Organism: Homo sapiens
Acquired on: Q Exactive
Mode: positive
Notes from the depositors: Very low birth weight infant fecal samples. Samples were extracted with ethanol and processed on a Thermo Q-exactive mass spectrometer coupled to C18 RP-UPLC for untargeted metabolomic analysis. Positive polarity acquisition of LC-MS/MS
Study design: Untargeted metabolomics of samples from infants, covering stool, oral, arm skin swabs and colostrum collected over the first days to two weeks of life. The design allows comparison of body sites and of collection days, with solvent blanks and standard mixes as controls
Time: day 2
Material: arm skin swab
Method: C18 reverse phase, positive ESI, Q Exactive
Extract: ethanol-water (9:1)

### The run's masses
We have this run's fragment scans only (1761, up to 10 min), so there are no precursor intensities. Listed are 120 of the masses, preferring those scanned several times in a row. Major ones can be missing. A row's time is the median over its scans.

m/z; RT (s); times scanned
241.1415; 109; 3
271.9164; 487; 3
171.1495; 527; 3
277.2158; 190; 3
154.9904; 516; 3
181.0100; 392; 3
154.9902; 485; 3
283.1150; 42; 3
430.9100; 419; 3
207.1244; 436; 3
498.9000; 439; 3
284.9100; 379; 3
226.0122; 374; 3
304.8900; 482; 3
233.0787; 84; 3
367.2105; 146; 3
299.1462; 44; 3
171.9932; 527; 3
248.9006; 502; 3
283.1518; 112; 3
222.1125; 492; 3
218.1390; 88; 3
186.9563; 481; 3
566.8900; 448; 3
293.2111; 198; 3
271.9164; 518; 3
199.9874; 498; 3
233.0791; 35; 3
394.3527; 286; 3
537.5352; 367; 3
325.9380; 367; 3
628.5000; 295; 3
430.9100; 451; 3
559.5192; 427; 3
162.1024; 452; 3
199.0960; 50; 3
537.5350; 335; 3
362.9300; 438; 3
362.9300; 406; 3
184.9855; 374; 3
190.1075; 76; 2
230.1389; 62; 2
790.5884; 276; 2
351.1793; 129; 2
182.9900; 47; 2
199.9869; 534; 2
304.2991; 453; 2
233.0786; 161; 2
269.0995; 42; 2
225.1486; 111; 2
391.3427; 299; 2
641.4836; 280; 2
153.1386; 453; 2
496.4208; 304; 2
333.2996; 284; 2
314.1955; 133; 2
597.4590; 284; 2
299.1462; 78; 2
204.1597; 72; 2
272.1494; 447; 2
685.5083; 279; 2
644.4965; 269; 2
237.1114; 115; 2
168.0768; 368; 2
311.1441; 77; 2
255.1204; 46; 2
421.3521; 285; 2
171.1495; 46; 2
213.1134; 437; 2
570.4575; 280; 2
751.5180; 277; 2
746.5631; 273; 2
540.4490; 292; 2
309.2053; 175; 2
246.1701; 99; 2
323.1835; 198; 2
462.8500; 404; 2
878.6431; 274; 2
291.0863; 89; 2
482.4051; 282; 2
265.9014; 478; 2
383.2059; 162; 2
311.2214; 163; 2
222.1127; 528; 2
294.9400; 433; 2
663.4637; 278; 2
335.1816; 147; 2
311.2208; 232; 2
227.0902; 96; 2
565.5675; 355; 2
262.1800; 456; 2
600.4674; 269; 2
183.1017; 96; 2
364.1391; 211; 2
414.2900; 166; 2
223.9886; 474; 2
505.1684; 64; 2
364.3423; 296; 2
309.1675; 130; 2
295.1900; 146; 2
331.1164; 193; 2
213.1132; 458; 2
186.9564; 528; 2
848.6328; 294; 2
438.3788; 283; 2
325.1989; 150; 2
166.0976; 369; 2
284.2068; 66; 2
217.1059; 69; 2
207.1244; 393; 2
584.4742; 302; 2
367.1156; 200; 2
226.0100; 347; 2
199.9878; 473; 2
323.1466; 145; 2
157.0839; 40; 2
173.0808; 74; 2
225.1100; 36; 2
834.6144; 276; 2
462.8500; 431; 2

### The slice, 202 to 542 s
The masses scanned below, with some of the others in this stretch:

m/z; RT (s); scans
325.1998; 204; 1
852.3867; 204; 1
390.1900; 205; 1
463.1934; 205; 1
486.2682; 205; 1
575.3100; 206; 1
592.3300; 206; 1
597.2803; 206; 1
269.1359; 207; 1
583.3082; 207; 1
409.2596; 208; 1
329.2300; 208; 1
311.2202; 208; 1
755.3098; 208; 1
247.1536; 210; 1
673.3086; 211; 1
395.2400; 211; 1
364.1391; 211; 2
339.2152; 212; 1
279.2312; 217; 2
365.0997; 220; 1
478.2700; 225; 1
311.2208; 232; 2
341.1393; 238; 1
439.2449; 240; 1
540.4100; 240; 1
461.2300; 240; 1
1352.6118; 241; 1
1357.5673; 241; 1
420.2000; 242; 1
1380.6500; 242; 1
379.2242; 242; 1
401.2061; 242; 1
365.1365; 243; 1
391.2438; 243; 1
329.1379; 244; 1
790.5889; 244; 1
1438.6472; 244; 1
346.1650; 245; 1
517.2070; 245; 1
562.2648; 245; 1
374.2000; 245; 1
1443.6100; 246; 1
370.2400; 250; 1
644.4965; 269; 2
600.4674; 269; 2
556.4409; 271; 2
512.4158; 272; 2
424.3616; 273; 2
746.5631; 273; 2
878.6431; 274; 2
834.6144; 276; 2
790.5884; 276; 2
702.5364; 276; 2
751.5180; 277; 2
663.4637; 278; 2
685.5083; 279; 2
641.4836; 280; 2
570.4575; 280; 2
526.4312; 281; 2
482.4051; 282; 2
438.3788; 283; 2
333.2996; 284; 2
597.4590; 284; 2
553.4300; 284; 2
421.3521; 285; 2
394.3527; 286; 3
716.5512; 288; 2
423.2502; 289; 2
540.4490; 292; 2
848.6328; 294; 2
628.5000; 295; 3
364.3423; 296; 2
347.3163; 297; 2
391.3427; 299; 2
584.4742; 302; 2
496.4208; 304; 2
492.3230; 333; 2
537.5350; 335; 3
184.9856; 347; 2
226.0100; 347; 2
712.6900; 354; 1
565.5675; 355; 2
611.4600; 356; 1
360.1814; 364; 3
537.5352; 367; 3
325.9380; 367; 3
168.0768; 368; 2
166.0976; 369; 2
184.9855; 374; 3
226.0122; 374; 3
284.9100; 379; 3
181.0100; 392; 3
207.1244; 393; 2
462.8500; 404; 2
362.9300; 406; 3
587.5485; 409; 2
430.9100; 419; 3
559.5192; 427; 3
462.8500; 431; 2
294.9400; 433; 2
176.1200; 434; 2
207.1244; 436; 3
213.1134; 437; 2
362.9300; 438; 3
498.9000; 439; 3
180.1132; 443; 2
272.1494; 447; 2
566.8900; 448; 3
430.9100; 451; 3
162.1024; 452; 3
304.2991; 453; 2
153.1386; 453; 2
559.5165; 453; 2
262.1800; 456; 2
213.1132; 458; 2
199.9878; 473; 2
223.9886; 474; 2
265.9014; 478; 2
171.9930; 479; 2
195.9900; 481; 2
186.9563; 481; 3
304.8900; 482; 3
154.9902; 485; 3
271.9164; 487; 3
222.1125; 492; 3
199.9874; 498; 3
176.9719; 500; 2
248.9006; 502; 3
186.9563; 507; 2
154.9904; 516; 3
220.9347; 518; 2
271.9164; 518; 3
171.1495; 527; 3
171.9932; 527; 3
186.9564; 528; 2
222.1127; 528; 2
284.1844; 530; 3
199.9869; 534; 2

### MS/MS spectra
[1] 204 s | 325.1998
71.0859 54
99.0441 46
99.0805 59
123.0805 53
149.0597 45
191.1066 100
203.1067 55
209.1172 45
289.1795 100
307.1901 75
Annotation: A weak lead: FA 18:4;O3, C18H28O5, [M+H]+.
Assigned peaks: 71.0859 = C5H11+ | 99.0441 = C5H7O2+ | 99.0805 = C6H11O+ | 123.0805 = C8H11O+ | 149.0597 = C9H9O2+ | 191.1066 = C12H15O2+ | 209.1172 = C12H17O3+ | 289.1795 = C18H25O3+ | 307.1901 = C18H27O4+

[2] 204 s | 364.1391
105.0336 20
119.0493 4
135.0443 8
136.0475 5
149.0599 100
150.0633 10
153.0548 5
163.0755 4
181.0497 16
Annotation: Likely formula C18H18O7 ([M+NH4]+, ion C18H22NO7+).
Assigned peaks: 105.0336 = C7H5O+ | 135.0443 = C8H7O2+ | 149.0599 = C9H9O2+ | 153.0548 = C8H9O3+ | 181.0497 = C9H9O4+

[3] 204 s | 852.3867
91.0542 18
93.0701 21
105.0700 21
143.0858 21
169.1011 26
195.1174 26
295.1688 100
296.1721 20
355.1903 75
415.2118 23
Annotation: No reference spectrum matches. No formula scored well. Small ions: 169.1011 C13H13+, 143.0858 C11H11+, 105.0700 C8H9+, 93.0701 C7H9+, 91.0542 C7H7+. Often a marker: 91.0542 (benzyl or tropylium); isomers are possible.

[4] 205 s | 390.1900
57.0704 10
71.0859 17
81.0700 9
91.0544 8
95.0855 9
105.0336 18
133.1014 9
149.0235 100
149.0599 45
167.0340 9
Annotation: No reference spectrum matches. Ranked ion formulas (unconfirmed): C21H28NO6+, score 0.33. Small ions: 133.1014 C10H13+, 95.0855 C7H11+, 91.0544 C7H7+, 81.0700 C6H9+, 71.0859 C5H11+, 57.0704 C4H9+.

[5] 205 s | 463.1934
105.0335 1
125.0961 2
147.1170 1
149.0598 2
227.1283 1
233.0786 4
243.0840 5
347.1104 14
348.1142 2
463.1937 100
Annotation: Likely formula C22H32O9 ([M+Na]+, ion C22H32NaO9+). This scan alone may not settle the call.
Assigned peaks: 105.0335 = C7H5O+ | 125.0961 = C8H13O+ | 147.1170 = C11H15+ | 149.0598 = C9H9O2+ | 227.1283 = C12H19O4+ | 233.0786 = C11H14NaO4+ | 243.0840 = C9H16NaO6+ | 347.1104 = C16H20NaO7+ | 463.1937 = C22H32NaO9+ precursor

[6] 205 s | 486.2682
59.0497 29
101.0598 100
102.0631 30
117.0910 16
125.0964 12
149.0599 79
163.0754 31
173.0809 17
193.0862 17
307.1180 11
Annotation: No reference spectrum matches. Ranked ion formulas (unconfirmed): C24H40NO9+, score 0.18. Small ions: 59.0497 C3H7O+.

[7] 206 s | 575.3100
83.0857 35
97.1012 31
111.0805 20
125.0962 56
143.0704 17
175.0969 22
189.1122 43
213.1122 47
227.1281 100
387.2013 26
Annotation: Tentative composition C28H47O12+.
Assigned peaks: 83.0857 = C6H11+ | 97.1012 = C7H13+ | 111.0805 = C7H11O+ | 125.0962 = C8H13O+ | 143.0704 = C7H11O3+ | 175.0969 = C8H15O4+ | 189.1122 = C9H17O4+ | 213.1122 = C11H17O4+ | 227.1281 = C12H19O4+ | 387.2013 = C19H31O8+

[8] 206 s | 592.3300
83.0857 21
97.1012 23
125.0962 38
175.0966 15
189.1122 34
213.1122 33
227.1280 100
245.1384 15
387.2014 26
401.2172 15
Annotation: Tentative composition C28H50NO12+.
Assigned peaks: 83.0857 = C6H11+ | 97.1012 = C7H13+ | 125.0962 = C8H13O+ | 175.0966 = C8H15O4+ | 189.1122 = C9H17O4+ | 213.1122 = C11H17O4+ | 227.1280 = C12H19O4+ | 245.1384 = C12H21O5+ | 387.2014 = C19H31O8+ | 401.2172 = C20H33O8+

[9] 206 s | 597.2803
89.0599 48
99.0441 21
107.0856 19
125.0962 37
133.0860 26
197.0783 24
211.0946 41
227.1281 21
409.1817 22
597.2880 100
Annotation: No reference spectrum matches. No formula scored well. Small ions: 107.0856 C8H11+, 89.0599 C4H9O2+. Often a marker: 89.0599 (polyethylene glycol unit); isomers are possible.

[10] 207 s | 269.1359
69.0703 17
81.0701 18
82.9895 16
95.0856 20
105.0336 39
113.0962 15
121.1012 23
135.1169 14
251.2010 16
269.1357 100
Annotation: Tentative composition C12H22NaO5+. This spectrum alone may not be enough to confirm it.
Assigned peaks: 69.0703 = C5H9+ | 81.0701 = C6H9+ | 95.0856 = C7H11+ | 105.0336 = C7H5O+ | 113.0962 = C7H13O+ | 121.1012 = C9H13+ | 135.1169 = C10H15+ | 269.1357 = C12H22NaO5+ precursor

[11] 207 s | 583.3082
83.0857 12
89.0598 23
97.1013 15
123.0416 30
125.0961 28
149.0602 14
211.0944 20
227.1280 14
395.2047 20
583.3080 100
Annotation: Tentative composition C28H48NaO11+.
Assigned peaks: 83.0857 = C6H11+ | 89.0598 = C4H9O2+ | 97.1013 = C7H13+ | 123.0416 = C5H8NaO2+ | 125.0961 = C8H13O+ | 149.0602 = C9H9O2+ | 211.0944 = C9H16NaO4+ | 227.1280 = C12H19O4+ | 583.3080 = C28H48NaO11+ precursor

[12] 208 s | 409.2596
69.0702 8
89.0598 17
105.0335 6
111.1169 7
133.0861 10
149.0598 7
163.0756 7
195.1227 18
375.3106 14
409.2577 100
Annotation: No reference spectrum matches. No formula scored well. Small ions: 111.1169 C8H15+, 89.0598 C4H9O2+, 69.0702 C5H9+. Often a marker: 89.0598 (polyethylene glycol unit); isomers are possible.

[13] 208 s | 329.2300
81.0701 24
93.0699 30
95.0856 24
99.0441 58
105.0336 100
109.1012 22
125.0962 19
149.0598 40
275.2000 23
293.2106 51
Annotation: Likely formula C18H32O5 ([M+H]+, ion C18H33O5+). This scan alone may not settle the call.
Assigned peaks: 81.0701 = C6H9+ | 93.0699 = C7H9+ | 95.0856 = C7H11+ | 99.0441 = C5H7O2+ | 105.0336 = C7H5O+ | 109.1012 = C8H13+ | 125.0962 = C8H13O+ | 149.0598 = C9H9O2+ | 275.2000 = C18H27O2+ | 293.2106 = C18H29O3+

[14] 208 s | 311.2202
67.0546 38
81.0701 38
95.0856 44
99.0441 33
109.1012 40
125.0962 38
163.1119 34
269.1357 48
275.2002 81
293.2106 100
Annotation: Comes out with scan 13, and the two masses fit one molecule, C18H32O5, as [M+H]+ there and [M+H-H2O]+ here. That would make the ion C18H31O4+.
Assigned peaks: 67.0546 = C5H7+ | 81.0701 = C6H9+ | 95.0856 = C7H11+ | 99.0441 = C5H7O2+ | 109.1012 = C8H13+ | 125.0962 = C8H13O+ | 163.1119 = C11H15O+ | 275.2002 = C18H27O2+ | 293.2106 = C18H29O3+

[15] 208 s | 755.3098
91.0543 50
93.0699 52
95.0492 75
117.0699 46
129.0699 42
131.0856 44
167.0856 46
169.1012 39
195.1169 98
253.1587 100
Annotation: Tentative composition C34H52NaO17+. This ion alone may not settle the call.
Assigned peaks: 91.0543 = C7H7+ | 93.0699 = C7H9+ | 95.0492 = C6H7O+ | 117.0699 = C9H9+ | 129.0699 = C10H9+ | 131.0856 = C10H11+ | 167.0856 = C13H11+ | 169.1012 = C13H13+ | 195.1169 = C15H15+ | 253.1587 = C18H21O+

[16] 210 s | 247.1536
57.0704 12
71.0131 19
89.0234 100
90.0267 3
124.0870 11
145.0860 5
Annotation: Tentatively dibutyl (s)-malate, CCCCOC(=O)CC(O)C(=O)OCCCC (C12H22O5, [M+H]+).
Assigned peaks: 57.0704 = C4H9+ | 71.0131 = C3H3O2+ | 89.0234 = C3H5O3+ | 145.0860 = C7H13O3+
Chance of each structure for C12H22O5 [M+H]+: dibutyl (s)-malate, CCCCOC(=O)CC(O)C(=O)OCCCC 0.67 | none of these 0.33

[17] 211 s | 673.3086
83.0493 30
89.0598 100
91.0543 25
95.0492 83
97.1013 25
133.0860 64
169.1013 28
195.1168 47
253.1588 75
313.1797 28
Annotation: Tentative composition C32H49O15+. This ion alone may not settle the call.
Assigned peaks: 83.0493 = C5H7O+ | 89.0598 = C4H9O2+ | 91.0543 = C7H7+ | 95.0492 = C6H7O+ | 97.1013 = C7H13+ | 133.0860 = C6H13O3+ | 169.1013 = C13H13+ | 195.1168 = C15H15+ | 253.1588 = C18H21O+ | 313.1797 = C20H25O3+

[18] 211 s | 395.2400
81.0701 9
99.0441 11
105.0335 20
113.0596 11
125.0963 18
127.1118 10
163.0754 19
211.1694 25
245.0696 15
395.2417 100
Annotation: Tentative composition C22H35O6+. This scan alone may not settle the call.
Assigned peaks: 81.0701 = C6H9+ | 99.0441 = C5H7O2+ | 105.0335 = C7H5O+ | 113.0596 = C6H9O2+ | 125.0963 = C8H13O+ | 127.1118 = C8H15O+ | 163.0754 = C10H11O2+ | 211.1694 = C13H23O2+ | 395.2417 = C22H35O6+ precursor

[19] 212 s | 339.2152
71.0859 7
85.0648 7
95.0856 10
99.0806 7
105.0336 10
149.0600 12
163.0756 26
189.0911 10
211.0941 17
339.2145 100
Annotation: Likely formula C19H30O5 ([M+H]+, ion C19H31O5+). This scan alone may not settle the call.
Assigned peaks: 71.0859 = C5H11+ | 85.0648 = C5H9O+ | 95.0856 = C7H11+ | 99.0806 = C6H11O+ | 105.0336 = C7H5O+ | 149.0600 = C9H9O2+ | 163.0756 = C10H11O2+ | 339.2145 = C19H31O5+ precursor
Chance of each structure for C19H30O5 [M+H]+: idebenone, COC1=C(OC)C(=O)C(CCCCCCCCCCO)=C(C)C1=O 0.22 | none of these 0.78

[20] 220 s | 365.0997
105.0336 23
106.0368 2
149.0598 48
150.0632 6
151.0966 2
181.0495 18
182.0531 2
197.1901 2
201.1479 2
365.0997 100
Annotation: Likely formula C19H18O6 ([M+Na]+, ion C19H18NaO6+). Likely class: Benzene and substituted derivatives. This ion alone may not settle the call.
Assigned peaks: 105.0336 = C7H5O+ | 149.0598 = C9H9O2+ | 181.0495 = C9H9O4+ | 365.0997 = C19H18NaO6+ precursor

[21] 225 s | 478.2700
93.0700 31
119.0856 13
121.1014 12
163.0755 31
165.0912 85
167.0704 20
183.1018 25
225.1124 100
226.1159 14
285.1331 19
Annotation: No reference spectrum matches. No formula scored well. Small ions: 121.1014 C9H13+, 119.0856 C9H11+, 93.0700 C7H9+.

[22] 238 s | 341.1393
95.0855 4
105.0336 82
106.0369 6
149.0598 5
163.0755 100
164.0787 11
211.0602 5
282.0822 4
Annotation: Ion formula C20H21O5+; adduct and structure open. Likely class: Benzene and substituted derivatives.
Assigned peaks: 95.0855 = C7H11+ | 105.0336 = C7H5O+ | 149.0598 = C9H9O2+ | 163.0755 = C10H11O2+ | 211.0602 = C10H11O5+

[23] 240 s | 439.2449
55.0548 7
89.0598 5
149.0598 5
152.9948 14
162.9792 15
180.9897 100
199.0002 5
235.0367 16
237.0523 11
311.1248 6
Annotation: Likely formula C20H39O8P ([M+H]+, ion C20H40O8P+).
Assigned peaks: 55.0548 = C4H7+ | 89.0598 = C4H9O2+ | 149.0598 = C9H9O2+ | 152.9948 = C3H6O5P+ | 162.9792 = C4H4O5P+ | 180.9897 = C4H6O6P+ | 199.0002 = C4H8O7P+ | 235.0367 = C8H12O6P+ | 237.0523 = C8H14O6P+ | 311.1248 = C12H24O7P+
Chance of each structure for C20H39O8P [M+H]+: CCCCOC(=O)C(CC(=O)OCCCCO)P(=O)(OCCCC)OCCCC (in silico) 0.12 | CCCCOC(=O)C(CC(=O)OCC(O)CC)P(=O)(OCCCC)OCCCC (in silico) 0.03 | none of these 0.85

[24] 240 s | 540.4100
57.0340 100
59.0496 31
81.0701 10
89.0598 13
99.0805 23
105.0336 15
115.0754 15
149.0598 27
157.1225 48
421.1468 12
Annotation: Likely formula C27H54O9 ([M+NH4]+, ion C27H58NO9+). This scan alone may not settle the call.
Assigned peaks: 57.0340 = C3H5O+ | 59.0496 = C3H7O+ | 81.0701 = C6H9+ | 89.0598 = C4H9O2+ | 99.0805 = C6H11O+ | 105.0336 = C7H5O+ | 115.0754 = C6H11O2+ | 149.0598 = C9H9O2+ | 157.1225 = C9H17O2+
Chance of each structure for C27H54O9 [M+NH4]+: C=CCOCC(C)OCC(C)OCC(C)OCC(C)OCC(C)OCC(C)OCC(C)OCC(C)O (in silico) 0.16 | none of these 0.84

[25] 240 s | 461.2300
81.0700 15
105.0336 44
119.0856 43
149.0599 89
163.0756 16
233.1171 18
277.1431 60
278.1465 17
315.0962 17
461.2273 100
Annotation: Appears at about the same time as scan 23, and together they fit one molecule, C20H39O8P, as [M+H]+ there and [M+Na]+ here. The ion is then C20H39NaO8P+.
Assigned peaks: 81.0700 = C6H9+ | 105.0336 = C7H5O+ | 119.0856 = C9H11+ | 149.0599 = C9H9O2+ | 163.0756 = C10H11O2+ | 233.1171 = C14H17O3+ | 315.0962 = C12H21NaO6P+ | 461.2273 = C20H39NaO8P+ precursor

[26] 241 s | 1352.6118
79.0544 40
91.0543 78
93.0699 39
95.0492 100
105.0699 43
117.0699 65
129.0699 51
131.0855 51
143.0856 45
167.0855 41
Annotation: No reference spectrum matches. No formula scored well. Small ions: 143.0856 C11H11+, 131.0855 C10H11+, 129.0699 C10H9+, 117.0699 C9H9+, 105.0699 C8H9+, 93.0699 C7H9+, 91.0543 C7H7+, 79.0544 C6H7+. Often a marker: 91.0543 (benzyl or tropylium); isomers are possible.

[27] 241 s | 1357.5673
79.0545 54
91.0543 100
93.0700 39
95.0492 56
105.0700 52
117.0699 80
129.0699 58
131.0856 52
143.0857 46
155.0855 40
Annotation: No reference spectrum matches. No formula scored well. Small ions: 155.0855 C12H11+, 143.0857 C11H11+, 131.0856 C10H11+, 129.0699 C10H9+, 117.0699 C9H9+, 105.0700 C8H9+, 93.0700 C7H9+, 91.0543 C7H7+, 79.0545 C6H7+. Often a marker: 91.0543 (benzyl or tropylium); isomers are possible.

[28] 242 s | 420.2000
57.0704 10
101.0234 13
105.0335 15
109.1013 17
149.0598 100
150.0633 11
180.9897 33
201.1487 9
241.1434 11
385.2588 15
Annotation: Tentative composition C22H30NO7+. This scan alone may not settle the call.
Assigned peaks: 57.0704 = C4H9+ | 101.0234 = C4H5O3+ | 105.0335 = C7H5O+ | 109.1013 = C8H13+ | 149.0598 = C9H9O2+ | 201.1487 = C11H21O3+ | 241.1434 = C13H21O4+
Chance of each structure for C22H26O7 [M+NH4]+: 2-[2-[2-(2-benzoyloxyethoxy)ethoxy]ethoxy]ethyl benzoate, O=C(OCCOCCOCCOCCOC(=O)c1ccccc1)c1ccccc1 0.32 | none of these 0.68

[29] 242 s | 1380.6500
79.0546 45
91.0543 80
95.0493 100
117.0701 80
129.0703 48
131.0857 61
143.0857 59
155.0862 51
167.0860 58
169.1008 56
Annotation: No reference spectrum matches. No formula scored well. Small ions: 169.1008 C13H13+, 155.0862 C12H11+, 143.0857 C11H11+, 131.0857 C10H11+, 129.0703 C10H9+, 117.0701 C9H9+, 91.0543 C7H7+, 79.0546 C6H7+. Often a marker: 91.0543 (benzyl or tropylium); isomers are possible.

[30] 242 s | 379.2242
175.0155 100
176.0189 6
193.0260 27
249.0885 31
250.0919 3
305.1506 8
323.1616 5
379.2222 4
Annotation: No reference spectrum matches. Ranked ion formulas (unconfirmed): C18H36O6P+, score 0.58; C23H32NaO3+, score 0.08. Top candidate: [M+H]+ of C18H35O6P. If C18H36O6P+: peaks explained: 323.1616 C14H28O6P+, 305.1506 C14H26O5P+, 249.0885 C10H18O5P+, 193.0260 C6H10O5P+, 175.0155 C6H8O4P+.

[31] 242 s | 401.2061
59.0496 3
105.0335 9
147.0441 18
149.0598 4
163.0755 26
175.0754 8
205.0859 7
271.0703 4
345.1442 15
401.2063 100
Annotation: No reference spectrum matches. Ranked ion formulas (unconfirmed): C22H29N2O5+, score 0.14. Mass differences fit C4H8 to 345.1442. Small ions: 59.0496 C3H7O+.

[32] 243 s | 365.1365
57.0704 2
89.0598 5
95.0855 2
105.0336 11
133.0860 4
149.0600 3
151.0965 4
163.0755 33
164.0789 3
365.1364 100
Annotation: [M+Na]+ of C20H22O5; a weak lead is Di(propylene glycol) dibenzoate, CC(COCC(C)OC(=O)c1ccccc1)OC(=O)c1ccccc1 or something close to it. This ion alone may not settle the call.
Assigned peaks: 57.0704 = C4H9+ | 95.0855 = C7H11+ | 105.0336 = C7H5O+ | 149.0600 = C9H9O2+ | 151.0965 = C6H15O4+ | 163.0755 = C10H11O2+ | 365.1364 = C20H22NaO5+ precursor

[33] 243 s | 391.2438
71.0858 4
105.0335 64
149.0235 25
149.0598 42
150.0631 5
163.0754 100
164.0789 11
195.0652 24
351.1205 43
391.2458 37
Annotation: Tentative composition C21H36NaO5+. This scan alone may not settle the call.
Assigned peaks: 105.0335 = C7H5O+ | 149.0235 = C8H5O3+ | 149.0598 = C9H9O2+ | 163.0754 = C10H11O2+ | 195.0652 = C10H11O4+ | 391.2458 = C21H36NaO5+ precursor
Chance of each structure for C21H36O5 [M+Na]+: [(2R,4R)-2-acetyloxy-1-hydroxyheptadec-16-yn-4-yl] acetate, C#CCCCCCCCCCCCC(CC(CO)OC(C)=O)OC(C)=O 0.15 | none of these 0.85

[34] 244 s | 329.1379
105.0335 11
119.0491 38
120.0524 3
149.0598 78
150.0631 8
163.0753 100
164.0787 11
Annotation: Tentatively 2-(2-benzoyloxyethoxy)ethyl 4-methylbenzoate, Cc1ccc(C(=O)OCCOCCOC(=O)c2ccccc2)cc1 (C19H20O5, [M+H]+). Likely class: Benzene and substituted derivatives.
Assigned peaks: 105.0335 = C7H5O+ | 119.0491 = C8H7O+ | 149.0598 = C9H9O2+ | 163.0753 = C10H11O2+
Chance of each structure for C19H20O5 [M+H]+: 2-(2-benzoyloxyethoxy)ethyl 4-methylbenzoate, Cc1ccc(C(=O)OCCOCCOC(=O)c2ccccc2)cc1 0.62 | none of these 0.38

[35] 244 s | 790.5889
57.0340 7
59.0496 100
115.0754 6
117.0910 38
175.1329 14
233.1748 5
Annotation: Likely CC(O)COC(C)COC(C)COC(C)COC(C)COC(C)COC(C)COC(C)COC(C)COC(C)COC(C)COC(C)COC(C)CO (C39H80O14, [M+NH4]+).
Assigned peaks: 57.0340 = C3H5O+ | 59.0496 = C3H7O+ | 115.0754 = C6H11O2+ | 117.0910 = C6H13O2+ | 175.1329 = C9H19O3+ | 233.1748 = C12H25O4+
Chance of each structure for C39H80O14 [M+NH4]+: CC(O)COC(C)COC(C)COC(C)COC(C)COC(C)COC(C)COC(C)COC(C)COC(C)COC(C)COC(C)COC(C)CO 0.77 | none of these 0.23

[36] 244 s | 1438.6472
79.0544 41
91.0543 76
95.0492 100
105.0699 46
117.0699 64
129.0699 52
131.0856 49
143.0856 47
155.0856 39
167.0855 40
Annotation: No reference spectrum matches. No formula scored well. Small ions: 155.0856 C12H11+, 143.0856 C11H11+, 131.0856 C10H11+, 129.0699 C10H9+, 117.0699 C9H9+, 105.0699 C8H9+, 91.0543 C7H7+, 79.0544 C6H7+. Often a marker: 91.0543 (benzyl or tropylium); isomers are possible.

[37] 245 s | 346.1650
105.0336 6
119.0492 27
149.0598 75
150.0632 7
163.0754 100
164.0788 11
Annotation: Appears at about the same time as scan 34, and the two masses fit one molecule, C19H20O5, as [M+H]+ there and [M+NH4]+ here. [M+NH4]+ of C19H20O5; a weak lead is 2-(2-benzoyloxyethoxy)ethyl 4-methylbenzoate, Cc1ccc(C(=O)OCCOCCOC(=O)c2ccccc2)cc1 or something close to it.
Assigned peaks: 105.0336 = C7H5O+ | 119.0492 = C8H7O+ | 149.0598 = C9H9O2+ | 163.0754 = C10H11O2+
Chance of each structure for C19H20O5 [M+NH4]+: 2-(2-benzoyloxyethoxy)ethyl 4-methylbenzoate, Cc1ccc(C(=O)OCCOCCOC(=O)c2ccccc2)cc1 0.39 | Cc1cccc(C(=O)OCCOCCOC(=O)c2ccccc2)c1 (in silico) 0.04 | none of these 0.57

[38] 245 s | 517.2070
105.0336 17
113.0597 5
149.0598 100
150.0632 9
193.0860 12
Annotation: Tentative composition C27H33O10+.
Assigned peaks: 105.0336 = C7H5O+ | 113.0597 = C6H9O2+ | 149.0598 = C9H9O2+ | 193.0860 = C11H13O3+

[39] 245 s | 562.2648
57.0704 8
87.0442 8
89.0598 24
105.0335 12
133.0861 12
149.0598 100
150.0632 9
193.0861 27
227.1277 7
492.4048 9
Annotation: Tentative composition C29H40NO10+.
Assigned peaks: 57.0704 = C4H9+ | 87.0442 = C4H7O2+ | 89.0598 = C4H9O2+ | 105.0335 = C7H5O+ | 133.0861 = C6H13O3+ | 149.0598 = C9H9O2+ | 193.0861 = C11H13O3+ | 227.1277 = C12H19O4+

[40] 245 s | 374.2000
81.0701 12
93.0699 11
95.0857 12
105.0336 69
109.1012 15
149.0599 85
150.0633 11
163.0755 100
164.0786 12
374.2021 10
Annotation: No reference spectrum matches. No formula scored well. Small ions: 109.1012 C8H13+, 95.0857 C7H11+, 93.0699 C7H9+, 81.0701 C6H9+.

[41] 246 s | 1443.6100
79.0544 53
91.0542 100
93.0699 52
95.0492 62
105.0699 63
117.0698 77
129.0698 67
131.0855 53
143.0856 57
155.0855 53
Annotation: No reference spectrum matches. No formula scored well. Small ions: 155.0855 C12H11+, 143.0856 C11H11+, 131.0855 C10H11+, 129.0698 C10H9+, 117.0698 C9H9+, 105.0699 C8H9+, 93.0699 C7H9+, 91.0542 C7H7+, 79.0544 C6H7+. Often a marker: 91.0542 (benzyl or tropylium); isomers are possible.

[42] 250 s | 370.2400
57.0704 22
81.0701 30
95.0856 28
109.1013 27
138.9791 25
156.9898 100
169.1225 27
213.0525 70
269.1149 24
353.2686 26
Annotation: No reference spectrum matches. No formula scored well. Small ions: 109.1013 C8H13+, 95.0856 C7H11+, 81.0701 C6H9+, 57.0704 C4H9+.

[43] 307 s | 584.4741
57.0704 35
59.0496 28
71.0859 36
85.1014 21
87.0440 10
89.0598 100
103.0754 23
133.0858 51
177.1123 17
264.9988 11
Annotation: Likely formula C30H62O9 ([M+NH4]+, ion C30H66NO9+). Likely class: Organooxygen compounds.
Assigned peaks: 57.0704 = C4H9+ | 59.0496 = C3H7O+ | 71.0859 = C5H11+ | 85.1014 = C6H13+ | 87.0440 = C4H7O2+ | 89.0598 = C4H9O2+ | 103.0754 = C5H11O2+ | 133.0858 = C6H13O3+ | 177.1123 = C8H17O4+
Chance of each structure for C30H62O9 [M+NH4]+: CCCCCCCCCCCCCCOCCOCCOCCOCCOCCOCCOCCOCCO 0.50 | none of these 0.50

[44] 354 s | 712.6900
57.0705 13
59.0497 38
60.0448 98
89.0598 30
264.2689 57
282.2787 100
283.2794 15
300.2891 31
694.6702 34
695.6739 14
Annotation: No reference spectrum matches. No formula scored well. Small ions: 89.0598 C4H9O2+, 60.0448 C2H6NO+, 59.0497 C3H7O+, 57.0705 C4H9+. Often a marker: 89.0598 (polyethylene glycol unit); isomers are possible.

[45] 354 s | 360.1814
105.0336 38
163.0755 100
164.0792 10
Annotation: Tentatively Di(propylene glycol) dibenzoate, CC(COCC(C)OC(=O)c1ccccc1)OC(=O)c1ccccc1 (C20H22O5, [M+NH4]+).
Assigned peaks: 105.0336 = C7H5O+ | 163.0755 = C10H11O2+
Chance of each structure for C20H22O5 [M+NH4]+: Di(propylene glycol) dibenzoate, CC(COCC(C)OC(=O)c1ccccc1)OC(=O)c1ccccc1 0.63 | 2-(2-benzoyloxypropoxy)propyl benzoate, CC(COC(=O)c1ccccc1)OCC(C)OC(=O)c1ccccc1 0.14 | 2-(1-benzoyloxypropan-2-yloxy)propyl benzoate, CC(COC(=O)c1ccccc1)OC(C)COC(=O)c1ccccc1 0.06 | 3-(3-benzoyloxypropoxy)propyl benzoate, O=C(OCCCOCCCOC(=O)c1ccccc1)c1ccccc1 0.04 | none of these 0.13

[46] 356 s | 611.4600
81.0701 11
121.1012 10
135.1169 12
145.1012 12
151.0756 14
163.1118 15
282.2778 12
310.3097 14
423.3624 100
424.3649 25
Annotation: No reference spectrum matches. No formula scored well. Small ions: 145.1012 C11H13+, 135.1169 C10H15+, 121.1012 C9H13+, 81.0701 C6H9+.

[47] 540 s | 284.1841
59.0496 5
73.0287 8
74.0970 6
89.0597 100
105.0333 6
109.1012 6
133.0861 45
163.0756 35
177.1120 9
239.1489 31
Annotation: Tentative composition C15H26NO4+. This scan alone may not settle the call.
Assigned peaks: 59.0496 = C3H7O+ | 73.0287 = C3H5O2+ | 74.0970 = C4H12N+ | 105.0333 = C7H5O+ | 109.1012 = C8H13+

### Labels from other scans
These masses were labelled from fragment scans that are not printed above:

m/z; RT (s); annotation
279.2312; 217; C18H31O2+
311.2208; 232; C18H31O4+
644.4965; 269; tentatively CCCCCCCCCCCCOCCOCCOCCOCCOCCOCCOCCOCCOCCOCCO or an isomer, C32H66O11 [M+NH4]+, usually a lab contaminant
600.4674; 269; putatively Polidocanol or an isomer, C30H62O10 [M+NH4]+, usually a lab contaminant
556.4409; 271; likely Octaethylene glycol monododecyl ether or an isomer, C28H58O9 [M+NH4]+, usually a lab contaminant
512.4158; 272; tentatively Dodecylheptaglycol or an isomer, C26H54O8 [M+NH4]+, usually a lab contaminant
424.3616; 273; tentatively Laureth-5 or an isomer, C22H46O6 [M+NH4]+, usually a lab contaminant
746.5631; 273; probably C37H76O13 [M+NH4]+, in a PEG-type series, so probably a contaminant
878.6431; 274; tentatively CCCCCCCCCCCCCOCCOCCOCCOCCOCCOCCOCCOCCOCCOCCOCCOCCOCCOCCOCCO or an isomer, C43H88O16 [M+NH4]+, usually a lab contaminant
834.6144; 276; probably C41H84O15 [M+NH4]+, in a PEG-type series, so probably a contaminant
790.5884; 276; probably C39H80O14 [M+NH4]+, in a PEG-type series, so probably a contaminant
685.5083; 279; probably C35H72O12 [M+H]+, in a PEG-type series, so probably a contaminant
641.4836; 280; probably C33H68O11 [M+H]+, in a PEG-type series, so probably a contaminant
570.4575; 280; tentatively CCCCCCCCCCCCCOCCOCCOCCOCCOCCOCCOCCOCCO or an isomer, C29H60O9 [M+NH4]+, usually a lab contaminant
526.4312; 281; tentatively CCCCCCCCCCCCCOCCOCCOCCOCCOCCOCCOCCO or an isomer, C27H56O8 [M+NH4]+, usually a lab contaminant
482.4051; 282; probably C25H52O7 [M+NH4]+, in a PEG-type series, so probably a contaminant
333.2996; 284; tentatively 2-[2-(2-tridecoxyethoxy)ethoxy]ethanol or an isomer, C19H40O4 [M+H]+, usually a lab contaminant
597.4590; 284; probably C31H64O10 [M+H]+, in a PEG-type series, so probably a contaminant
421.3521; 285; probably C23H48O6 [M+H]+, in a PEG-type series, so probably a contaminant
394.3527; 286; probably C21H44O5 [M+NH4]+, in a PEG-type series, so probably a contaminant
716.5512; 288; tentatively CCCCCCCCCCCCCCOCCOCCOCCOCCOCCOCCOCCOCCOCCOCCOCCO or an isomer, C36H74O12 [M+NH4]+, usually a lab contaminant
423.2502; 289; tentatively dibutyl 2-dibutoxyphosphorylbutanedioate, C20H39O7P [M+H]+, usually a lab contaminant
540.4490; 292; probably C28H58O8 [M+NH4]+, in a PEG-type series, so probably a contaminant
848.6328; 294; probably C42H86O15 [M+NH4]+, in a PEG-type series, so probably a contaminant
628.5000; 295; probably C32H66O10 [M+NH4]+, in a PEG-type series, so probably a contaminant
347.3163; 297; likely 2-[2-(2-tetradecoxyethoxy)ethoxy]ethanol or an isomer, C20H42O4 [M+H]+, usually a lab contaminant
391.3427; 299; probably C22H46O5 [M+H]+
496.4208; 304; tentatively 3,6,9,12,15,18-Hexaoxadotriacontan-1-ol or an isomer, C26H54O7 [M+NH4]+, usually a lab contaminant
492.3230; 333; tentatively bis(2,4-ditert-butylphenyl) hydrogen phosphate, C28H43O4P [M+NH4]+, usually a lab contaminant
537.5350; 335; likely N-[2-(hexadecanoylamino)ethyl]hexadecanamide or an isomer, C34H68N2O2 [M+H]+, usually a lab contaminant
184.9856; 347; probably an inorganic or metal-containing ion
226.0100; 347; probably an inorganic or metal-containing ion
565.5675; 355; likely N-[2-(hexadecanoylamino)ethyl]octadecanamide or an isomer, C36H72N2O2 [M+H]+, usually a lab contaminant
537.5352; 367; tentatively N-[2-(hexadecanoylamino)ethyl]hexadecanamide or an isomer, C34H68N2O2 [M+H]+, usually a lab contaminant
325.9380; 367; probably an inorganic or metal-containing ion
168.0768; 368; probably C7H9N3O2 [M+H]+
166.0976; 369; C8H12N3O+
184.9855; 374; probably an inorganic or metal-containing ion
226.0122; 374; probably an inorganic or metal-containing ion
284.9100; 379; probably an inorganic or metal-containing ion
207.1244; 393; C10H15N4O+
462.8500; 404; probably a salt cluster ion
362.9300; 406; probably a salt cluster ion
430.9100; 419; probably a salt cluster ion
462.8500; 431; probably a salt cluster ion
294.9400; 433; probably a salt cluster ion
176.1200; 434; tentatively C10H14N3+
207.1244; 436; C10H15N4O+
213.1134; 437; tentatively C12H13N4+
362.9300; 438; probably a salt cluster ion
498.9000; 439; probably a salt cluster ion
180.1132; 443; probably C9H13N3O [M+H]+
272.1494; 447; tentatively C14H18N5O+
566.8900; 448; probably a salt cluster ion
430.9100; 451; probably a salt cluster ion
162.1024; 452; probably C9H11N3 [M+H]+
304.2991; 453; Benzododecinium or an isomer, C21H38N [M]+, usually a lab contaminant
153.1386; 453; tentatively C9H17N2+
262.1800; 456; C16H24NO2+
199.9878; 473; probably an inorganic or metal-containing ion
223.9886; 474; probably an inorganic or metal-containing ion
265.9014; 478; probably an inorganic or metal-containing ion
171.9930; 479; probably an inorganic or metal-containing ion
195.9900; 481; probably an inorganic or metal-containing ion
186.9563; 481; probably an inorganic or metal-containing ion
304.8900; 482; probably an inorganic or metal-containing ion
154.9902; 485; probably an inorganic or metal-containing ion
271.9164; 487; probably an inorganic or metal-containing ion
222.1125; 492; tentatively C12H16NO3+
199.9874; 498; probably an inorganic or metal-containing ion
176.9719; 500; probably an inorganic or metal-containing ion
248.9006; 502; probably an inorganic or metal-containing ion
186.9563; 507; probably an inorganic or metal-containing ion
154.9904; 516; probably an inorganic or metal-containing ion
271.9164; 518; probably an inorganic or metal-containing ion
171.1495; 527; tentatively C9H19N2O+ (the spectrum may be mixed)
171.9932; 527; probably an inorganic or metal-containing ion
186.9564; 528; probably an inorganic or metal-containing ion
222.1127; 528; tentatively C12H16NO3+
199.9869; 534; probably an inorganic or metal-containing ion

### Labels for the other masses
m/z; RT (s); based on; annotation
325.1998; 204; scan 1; tentatively FA 18:4;O3, C18H28O5 [M+H]+
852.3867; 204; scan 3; no label
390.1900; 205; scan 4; no label
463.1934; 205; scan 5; probably C22H32O9 [M+Na]+
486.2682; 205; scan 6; no label
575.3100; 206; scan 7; tentatively C28H47O12+
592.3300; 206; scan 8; tentatively C28H50NO12+
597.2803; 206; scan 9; no label
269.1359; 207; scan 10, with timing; probably [M+Na]+ of the molecule that gives 247.1536 (tentatively dibutyl (s)-malate), usually a lab contaminant
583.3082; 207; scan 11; tentatively C28H48NaO11+
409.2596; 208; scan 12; no label
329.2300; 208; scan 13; probably C18H32O5 [M+H]+
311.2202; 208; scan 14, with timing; probably [M+H-H2O]+ of the molecule that gives 329.2300 (C18H32O5)
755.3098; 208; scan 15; tentatively C34H52NaO17+
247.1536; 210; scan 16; tentatively dibutyl (s)-malate, C12H22O5 [M+H]+, usually a lab contaminant
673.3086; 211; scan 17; tentatively C32H49O15+
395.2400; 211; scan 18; tentatively C22H35O6+
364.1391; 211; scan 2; probably C18H18O7 [M+NH4]+
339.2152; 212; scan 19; probably C19H30O5 [M+H]+
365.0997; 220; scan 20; probably C19H18O6 [M+Na]+
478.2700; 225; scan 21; no label
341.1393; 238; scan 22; C20H21O5+
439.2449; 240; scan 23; probably C20H39O8P [M+H]+
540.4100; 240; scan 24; probably C27H54O9 [M+NH4]+
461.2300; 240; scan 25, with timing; probably [M+Na]+ of the molecule that gives 439.2449 (C20H39O8P)
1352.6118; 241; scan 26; no label
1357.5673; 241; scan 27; no label
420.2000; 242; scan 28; tentatively C22H30NO7+
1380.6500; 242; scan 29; no label
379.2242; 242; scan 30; no label
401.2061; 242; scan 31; no label
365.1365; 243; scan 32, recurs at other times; tentatively Di(propylene glycol) dibenzoate or an isomer, C20H22O5 [M+Na]+, usually a lab contaminant (perhaps background, or a peak's tail)
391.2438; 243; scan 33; tentatively C21H36NaO5+
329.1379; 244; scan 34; tentatively 2-(2-benzoyloxyethoxy)ethyl 4-methylbenzoate, C19H20O5 [M+H]+, usually a lab contaminant
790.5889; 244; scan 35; likely CC(O)COC(C)COC(C)COC(C)COC(C)COC(C)COC(C)COC(C)COC(C)COC(C)COC(C)COC(C)COC(C)CO, C39H80O14 [M+NH4]+, usually a lab contaminant
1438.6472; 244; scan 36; no label
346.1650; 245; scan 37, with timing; probably [M+NH4]+ of the molecule that gives 329.1379 (tentatively 2-(2-benzoyloxyethoxy)ethyl 4-methylbenzoate), usually a lab contaminant
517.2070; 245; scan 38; tentatively C27H33O10+
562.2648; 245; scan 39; tentatively C29H40NO10+
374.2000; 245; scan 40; no label
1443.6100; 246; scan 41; no label
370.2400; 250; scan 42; no label
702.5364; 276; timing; probably [M+NH4]+ of the molecule that gives 685.5083 (C35H72O12), in a PEG-type series, so probably a contaminant
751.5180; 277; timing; probably [M+Na]+ of the molecule that gives 746.5631 (C37H76O13), in a PEG-type series, so probably a contaminant
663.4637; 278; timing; probably [M+Na]+ of the molecule that gives 641.4836 (C33H68O11), in a PEG-type series, so probably a contaminant
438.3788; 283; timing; probably [M+NH4]+ of the molecule that gives 421.3521 (C23H48O6), in a PEG-type series, so probably a contaminant
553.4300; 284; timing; probably [M+H]+ of the molecule that gives 570.4575 (tentatively CCCCCCCCCCCCCOCCOCCOCCOCCOCCOCCOCCOCCO or an isomer), usually a lab contaminant
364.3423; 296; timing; probably [M+NH4]+ of the molecule that gives 347.3163 (likely 2-[2-(2-tetradecoxyethoxy)ethoxy]ethanol or an isomer), usually a lab contaminant
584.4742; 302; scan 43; probably C30H62O9 [M+NH4]+, in a PEG-type series, so probably a contaminant
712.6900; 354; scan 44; no label
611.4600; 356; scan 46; no label
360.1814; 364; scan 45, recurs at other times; tentatively Di(propylene glycol) dibenzoate, C20H22O5 [M+NH4]+, usually a lab contaminant (perhaps background, or a peak's tail)
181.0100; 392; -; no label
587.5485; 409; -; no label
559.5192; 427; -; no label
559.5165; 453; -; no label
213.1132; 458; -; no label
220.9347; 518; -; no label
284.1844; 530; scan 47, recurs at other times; tentatively C15H26NO4+ (perhaps background, or a peak's tail)

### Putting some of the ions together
- At 208 s, 2 masses probably come from one molecule, C18H32O5: 329.2300 [M+H]+ and 311.2202 [M+H-H2O]+.
- At 210 s, 2 masses probably come from one molecule, tentatively dibutyl (s)-malate (C12H22O5), usually a lab contaminant: 247.1536 [M+H]+ and 269.1359 [M+Na]+.
- At 240 s, 2 masses probably come from one molecule, C20H39O8P: 439.2449 [M+H]+ and 461.2300 [M+Na]+.
- At 244 s, 2 masses probably come from one molecule, tentatively 2-(2-benzoyloxyethoxy)ethyl 4-methylbenzoate (C19H20O5), usually a lab contaminant: 329.1379 [M+H]+ and 346.1650 [M+NH4]+.
- At 273 s, 2 masses probably come from one molecule, C37H76O13, in a PEG-type series, so probably a contaminant: 746.5631 [M+NH4]+ and 751.5180 [M+Na]+.
- At 279 s, 2 masses probably come from one molecule, C35H72O12, in a PEG-type series, so probably a contaminant: 685.5083 [M+H]+ and 702.5364 [M+NH4]+.
- At 280 s, 2 masses probably come from one molecule, C33H68O11, in a PEG-type series, so probably a contaminant: 641.4836 [M+H]+ and 663.4637 [M+Na]+.
- At 280 s, 2 masses probably come from one molecule, tentatively CCCCCCCCCCCCCOCCOCCOCCOCCOCCOCCOCCOCCO or an isomer (C29H60O9), usually a lab contaminant: 570.4575 [M+NH4]+ and 553.4300 [M+H]+.
- At 285 s, 2 masses probably come from one molecule, C23H48O6, in a PEG-type series, so probably a contaminant: 421.3521 [M+H]+ and 438.3788 [M+NH4]+.
- At 297 s, 2 masses probably come from one molecule, likely 2-[2-(2-tetradecoxyethoxy)ethoxy]ethanol or an isomer (C20H42O4), usually a lab contaminant: 347.3163 [M+H]+ and 364.3423 [M+NH4]+.